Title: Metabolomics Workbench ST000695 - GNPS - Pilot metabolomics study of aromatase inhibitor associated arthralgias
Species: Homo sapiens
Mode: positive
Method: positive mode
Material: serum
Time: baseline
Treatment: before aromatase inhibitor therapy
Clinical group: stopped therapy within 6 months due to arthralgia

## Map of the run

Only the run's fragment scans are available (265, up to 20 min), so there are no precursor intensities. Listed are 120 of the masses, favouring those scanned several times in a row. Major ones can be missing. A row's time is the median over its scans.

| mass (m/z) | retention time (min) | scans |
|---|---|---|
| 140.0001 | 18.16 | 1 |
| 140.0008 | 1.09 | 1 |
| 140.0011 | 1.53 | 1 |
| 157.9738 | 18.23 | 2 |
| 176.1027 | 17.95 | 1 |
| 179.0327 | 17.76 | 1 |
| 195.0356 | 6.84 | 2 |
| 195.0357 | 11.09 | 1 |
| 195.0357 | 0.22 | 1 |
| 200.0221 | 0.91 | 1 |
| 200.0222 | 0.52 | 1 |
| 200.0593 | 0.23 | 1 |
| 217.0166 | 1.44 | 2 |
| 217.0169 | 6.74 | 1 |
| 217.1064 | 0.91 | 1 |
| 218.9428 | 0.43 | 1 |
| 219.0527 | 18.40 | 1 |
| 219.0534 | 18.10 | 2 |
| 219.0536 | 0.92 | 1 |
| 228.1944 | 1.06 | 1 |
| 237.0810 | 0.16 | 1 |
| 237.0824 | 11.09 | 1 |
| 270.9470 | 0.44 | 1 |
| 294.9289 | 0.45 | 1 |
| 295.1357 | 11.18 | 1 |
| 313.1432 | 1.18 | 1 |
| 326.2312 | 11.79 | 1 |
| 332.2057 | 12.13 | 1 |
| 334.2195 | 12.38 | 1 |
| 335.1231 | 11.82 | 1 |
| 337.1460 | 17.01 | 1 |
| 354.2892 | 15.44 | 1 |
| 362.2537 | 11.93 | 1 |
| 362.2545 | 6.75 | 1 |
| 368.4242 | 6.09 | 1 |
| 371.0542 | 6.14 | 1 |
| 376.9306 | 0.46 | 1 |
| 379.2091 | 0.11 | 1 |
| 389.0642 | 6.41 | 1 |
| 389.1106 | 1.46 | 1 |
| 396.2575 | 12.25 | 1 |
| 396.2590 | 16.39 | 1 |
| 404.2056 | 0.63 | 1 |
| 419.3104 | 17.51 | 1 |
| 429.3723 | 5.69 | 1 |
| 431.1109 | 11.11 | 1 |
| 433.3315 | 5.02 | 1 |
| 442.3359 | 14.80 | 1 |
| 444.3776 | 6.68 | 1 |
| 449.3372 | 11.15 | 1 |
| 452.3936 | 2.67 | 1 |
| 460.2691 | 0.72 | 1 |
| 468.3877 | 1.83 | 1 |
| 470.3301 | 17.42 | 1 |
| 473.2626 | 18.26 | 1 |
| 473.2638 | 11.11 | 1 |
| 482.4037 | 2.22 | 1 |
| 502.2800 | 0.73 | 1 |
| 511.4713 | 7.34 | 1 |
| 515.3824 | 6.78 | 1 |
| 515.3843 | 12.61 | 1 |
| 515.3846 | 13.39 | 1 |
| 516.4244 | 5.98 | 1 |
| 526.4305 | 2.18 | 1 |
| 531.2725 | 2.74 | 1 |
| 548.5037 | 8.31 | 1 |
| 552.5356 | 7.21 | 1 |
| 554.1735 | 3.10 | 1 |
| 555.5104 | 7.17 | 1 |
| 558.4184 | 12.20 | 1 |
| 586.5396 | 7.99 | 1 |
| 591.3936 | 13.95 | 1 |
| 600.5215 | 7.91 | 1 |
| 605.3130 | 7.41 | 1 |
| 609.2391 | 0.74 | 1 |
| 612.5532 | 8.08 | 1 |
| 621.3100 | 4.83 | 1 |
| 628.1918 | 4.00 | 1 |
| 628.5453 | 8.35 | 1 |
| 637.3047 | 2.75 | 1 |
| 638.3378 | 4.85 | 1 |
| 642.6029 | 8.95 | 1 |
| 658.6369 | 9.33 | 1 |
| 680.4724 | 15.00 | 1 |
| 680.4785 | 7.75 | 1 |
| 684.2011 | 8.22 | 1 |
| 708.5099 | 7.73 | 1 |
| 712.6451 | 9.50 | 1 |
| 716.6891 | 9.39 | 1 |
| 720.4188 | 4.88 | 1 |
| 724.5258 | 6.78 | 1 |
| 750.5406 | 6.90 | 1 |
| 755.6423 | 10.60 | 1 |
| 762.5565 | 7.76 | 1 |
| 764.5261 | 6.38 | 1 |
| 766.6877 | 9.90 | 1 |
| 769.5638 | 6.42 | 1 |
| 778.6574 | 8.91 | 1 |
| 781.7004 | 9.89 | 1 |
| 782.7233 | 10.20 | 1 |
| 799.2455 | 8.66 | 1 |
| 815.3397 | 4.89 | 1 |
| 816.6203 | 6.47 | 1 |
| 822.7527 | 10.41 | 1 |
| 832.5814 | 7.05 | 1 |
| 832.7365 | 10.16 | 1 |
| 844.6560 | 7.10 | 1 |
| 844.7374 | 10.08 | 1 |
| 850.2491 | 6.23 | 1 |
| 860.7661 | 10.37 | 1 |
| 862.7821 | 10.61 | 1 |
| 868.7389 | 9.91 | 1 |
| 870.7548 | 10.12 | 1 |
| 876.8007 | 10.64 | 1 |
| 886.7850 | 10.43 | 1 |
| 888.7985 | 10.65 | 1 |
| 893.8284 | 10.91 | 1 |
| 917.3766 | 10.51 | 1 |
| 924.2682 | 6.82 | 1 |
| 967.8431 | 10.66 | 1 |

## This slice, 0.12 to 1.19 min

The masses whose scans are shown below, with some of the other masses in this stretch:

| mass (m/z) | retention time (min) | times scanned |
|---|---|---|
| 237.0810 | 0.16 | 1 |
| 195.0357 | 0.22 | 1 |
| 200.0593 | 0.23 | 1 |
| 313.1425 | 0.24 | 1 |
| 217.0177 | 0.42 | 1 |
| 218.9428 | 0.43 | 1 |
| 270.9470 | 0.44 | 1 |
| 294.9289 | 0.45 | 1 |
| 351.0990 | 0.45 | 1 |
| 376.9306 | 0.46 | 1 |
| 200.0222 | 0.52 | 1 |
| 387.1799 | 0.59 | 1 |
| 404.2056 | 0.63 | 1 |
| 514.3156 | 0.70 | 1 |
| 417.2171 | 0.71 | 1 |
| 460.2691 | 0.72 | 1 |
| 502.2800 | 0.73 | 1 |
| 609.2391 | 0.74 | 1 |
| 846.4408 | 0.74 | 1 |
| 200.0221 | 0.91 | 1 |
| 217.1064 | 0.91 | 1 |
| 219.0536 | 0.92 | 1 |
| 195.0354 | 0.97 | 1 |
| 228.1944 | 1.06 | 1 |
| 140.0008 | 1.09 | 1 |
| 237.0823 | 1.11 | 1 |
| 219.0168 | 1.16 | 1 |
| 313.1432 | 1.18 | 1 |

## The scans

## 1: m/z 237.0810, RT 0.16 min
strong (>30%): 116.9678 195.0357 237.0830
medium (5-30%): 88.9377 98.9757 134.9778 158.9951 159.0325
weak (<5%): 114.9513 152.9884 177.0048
Reads as inorganic or metal-containing ion. Estimated probability 0.93.

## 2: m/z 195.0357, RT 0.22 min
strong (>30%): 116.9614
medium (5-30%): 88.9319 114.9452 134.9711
Reads as inorganic or metal-containing ion. Estimated probability 0.80.

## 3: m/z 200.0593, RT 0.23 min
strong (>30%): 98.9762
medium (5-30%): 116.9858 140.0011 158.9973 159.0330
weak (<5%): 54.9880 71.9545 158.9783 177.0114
Likely calcium adduct ion: CaC7H14NO3+. Estimated probability 0.58.

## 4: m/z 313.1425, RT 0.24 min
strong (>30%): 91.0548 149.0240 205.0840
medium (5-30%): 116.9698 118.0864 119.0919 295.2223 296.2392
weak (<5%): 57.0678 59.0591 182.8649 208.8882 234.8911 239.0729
Likely Benzyl butyl phthalate, CCCCOC(=O)c1ccccc1C(=O)OCc1ccccc1 or a close isomer (C19H20O4, [M+H]+). A better scan would help confirm this. Estimated probability 0.79.
Annotated peaks:
91.0548 = C7H7+
149.0240 = C8H5O3+

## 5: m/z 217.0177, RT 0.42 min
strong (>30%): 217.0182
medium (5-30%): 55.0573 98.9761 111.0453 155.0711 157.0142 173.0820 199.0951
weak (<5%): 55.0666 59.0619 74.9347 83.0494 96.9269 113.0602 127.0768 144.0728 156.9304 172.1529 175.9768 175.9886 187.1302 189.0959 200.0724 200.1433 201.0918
By mass alone: 111.0453 C6H7O2+.

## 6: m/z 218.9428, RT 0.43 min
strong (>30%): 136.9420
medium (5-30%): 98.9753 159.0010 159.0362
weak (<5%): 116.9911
Reads as inorganic or metal-containing ion. Estimated probability 0.80.

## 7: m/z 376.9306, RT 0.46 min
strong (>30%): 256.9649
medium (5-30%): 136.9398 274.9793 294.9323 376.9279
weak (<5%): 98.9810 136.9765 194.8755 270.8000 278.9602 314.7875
Reads as inorganic or metal-containing ion. Estimated probability 0.80.

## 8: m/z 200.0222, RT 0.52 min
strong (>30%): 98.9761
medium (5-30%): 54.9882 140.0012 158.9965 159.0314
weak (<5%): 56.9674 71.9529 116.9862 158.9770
Likely calcium adduct ion: CaC6H10NO4+. Estimated probability 0.80.

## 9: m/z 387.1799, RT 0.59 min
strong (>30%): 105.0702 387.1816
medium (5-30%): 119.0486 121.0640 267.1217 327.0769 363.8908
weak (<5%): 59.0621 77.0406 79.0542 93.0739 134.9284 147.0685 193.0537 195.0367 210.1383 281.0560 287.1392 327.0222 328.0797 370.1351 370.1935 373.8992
Ion C22H27O6+, likely [M+H]+ of C22H26O6; structure open. A better scan would help confirm this. Estimated probability 0.86.
Possible structures for C22H26O6 [M+H]+ (probability):
Cc1ccc(C2OC3COC(c4ccc(C)cc4)OC3C(C(O)CO)O2)cc1, p=0.46
Cc1ccc(C2OCC(C3OC(c4ccc(C)cc4)OC3C(O)CO)O2)cc1, p=0.05
Cc1ccc(C2OCC(C(O)C(O)C3COC(c4ccc(C)cc4)O3)O2)cc1, p=0.03
not listed, p=0.46
Annotated peaks:
105.0702 = C8H9+
119.0486 = C8H7O+
121.0640 = C8H9O+
267.1217 = C14H19O5+
387.1816 = C22H27O6+ precursor

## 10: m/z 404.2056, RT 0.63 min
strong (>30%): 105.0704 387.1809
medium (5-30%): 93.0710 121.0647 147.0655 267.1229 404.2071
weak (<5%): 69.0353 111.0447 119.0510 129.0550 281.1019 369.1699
Elutes with scan 9, and together they fit one molecule, C22H26O6, as [M+H]+ there and [M+NH4]+ here. So this ion is probably C22H30NO6+.
Possible structures for C22H26O6 [M+NH4]+ (probability):
Cc1ccc(C2OC3COC(c4ccc(C)cc4)OC3C(C(O)CO)O2)cc1, p=0.47
Cc1cccc(C2OC3COC(c4cccc(C)c4)OC3C(C(O)CO)O2)c1, p=0.06
Cc1ccccc1C1OC2COC(c3ccccc3C)OC2C(C(O)CO)O1, p=0.05
Cc1ccc(C2OCC(C3OC(c4ccc(C)cc4)OC3C(O)CO)O2)cc1, p=0.04
not listed, p=0.38
Annotated peaks:
93.0710 = C7H9+
105.0704 = C8H9+
121.0647 = C8H9O+
129.0550 = C6H9O3+
147.0655 = C6H11O4+
267.1229 = C14H19O5+
387.1809 = C22H27O6+ loss of NH3
404.2071 = C22H30NO6+ precursor

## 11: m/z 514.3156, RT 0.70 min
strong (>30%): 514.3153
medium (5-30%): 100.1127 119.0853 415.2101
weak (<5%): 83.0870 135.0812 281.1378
Candidate ion formulas, none certain: C30H44NO6+, score 0.51. Assuming C30H44NO6+: fragment formulas: 415.2101 C24H31O6+, 281.1378 C15H21O5+, 135.0812 C9H11O+, 119.0853 C9H11+, 100.1127 C6H14N+, 83.0870 C6H11+.

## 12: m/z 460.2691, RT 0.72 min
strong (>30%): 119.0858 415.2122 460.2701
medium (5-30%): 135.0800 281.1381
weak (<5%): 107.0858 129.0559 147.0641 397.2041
Ion formula probably C26H38NO6+. Estimated probability 0.59.
Annotated peaks:
119.0858 = C9H11+
135.0800 = C9H11O+
281.1381 = C15H21O5+
415.2122 = C24H31O6+ loss of C2H7N
460.2701 = C26H38NO6+ precursor

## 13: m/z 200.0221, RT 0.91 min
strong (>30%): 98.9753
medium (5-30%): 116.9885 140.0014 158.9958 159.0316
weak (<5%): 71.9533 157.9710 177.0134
Likely calcium adduct ion: CaC6H10NO4+. Estimated probability 0.80.

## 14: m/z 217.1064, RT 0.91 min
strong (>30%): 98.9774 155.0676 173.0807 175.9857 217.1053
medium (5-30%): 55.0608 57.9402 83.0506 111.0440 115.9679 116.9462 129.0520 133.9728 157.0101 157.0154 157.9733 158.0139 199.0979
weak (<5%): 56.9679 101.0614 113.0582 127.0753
Composition C10H17O5+; not identified further.

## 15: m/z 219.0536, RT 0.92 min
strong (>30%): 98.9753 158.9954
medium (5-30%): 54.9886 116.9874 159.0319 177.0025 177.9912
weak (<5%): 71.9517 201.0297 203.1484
Reads as metal adduct ion. Estimated probability 0.60.

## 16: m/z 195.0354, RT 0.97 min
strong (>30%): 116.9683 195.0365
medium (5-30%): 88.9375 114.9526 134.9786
Reads as inorganic or metal-containing ion. Estimated probability 0.80.

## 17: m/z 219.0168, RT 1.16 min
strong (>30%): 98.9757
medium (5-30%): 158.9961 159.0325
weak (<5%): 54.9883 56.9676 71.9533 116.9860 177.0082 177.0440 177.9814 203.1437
Reads as metal adduct ion. Estimated probability 0.66.

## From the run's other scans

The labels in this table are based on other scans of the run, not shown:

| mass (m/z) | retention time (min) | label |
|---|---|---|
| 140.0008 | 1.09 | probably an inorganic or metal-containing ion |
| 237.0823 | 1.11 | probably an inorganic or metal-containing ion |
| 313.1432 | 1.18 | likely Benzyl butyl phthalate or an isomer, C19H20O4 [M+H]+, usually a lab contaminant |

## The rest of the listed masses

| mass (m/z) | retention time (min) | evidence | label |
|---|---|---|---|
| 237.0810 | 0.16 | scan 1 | probably an inorganic or metal-containing ion |
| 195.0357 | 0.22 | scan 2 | probably an inorganic or metal-containing ion |
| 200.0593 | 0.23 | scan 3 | probably a calcium adduct ion |
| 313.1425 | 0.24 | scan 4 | likely Benzyl butyl phthalate or an isomer, C19H20O4 [M+H]+, usually a lab contaminant |
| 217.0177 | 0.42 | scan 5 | no label |
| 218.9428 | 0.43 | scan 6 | probably an inorganic or metal-containing ion |
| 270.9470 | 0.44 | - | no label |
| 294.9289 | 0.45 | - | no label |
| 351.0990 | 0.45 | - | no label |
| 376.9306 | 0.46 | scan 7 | probably an inorganic or metal-containing ion |
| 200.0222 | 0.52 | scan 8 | probably a calcium adduct ion |
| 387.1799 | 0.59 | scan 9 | probably C22H26O6 [M+H]+ |
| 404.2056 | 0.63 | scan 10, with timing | probably [M+NH4]+ of the molecule that gives 387.1799 (C22H26O6) |
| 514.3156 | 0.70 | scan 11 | no label |
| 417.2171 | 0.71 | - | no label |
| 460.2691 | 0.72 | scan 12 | tentatively C26H38NO6+ |
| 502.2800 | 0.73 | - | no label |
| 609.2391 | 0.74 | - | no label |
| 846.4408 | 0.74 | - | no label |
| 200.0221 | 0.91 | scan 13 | probably a calcium adduct ion |
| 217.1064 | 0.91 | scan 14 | probably C10H17O5+ |
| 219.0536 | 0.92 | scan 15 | probably a metal adduct ion |
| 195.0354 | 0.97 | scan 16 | probably an inorganic or metal-containing ion |
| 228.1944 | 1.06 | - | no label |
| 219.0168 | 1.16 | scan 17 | probably a metal adduct ion |

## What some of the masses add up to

- At 0.59 min, 2 masses probably come from one molecule, C22H26O6: 387.1799 [M+H]+ and 404.2056 [M+NH4]+.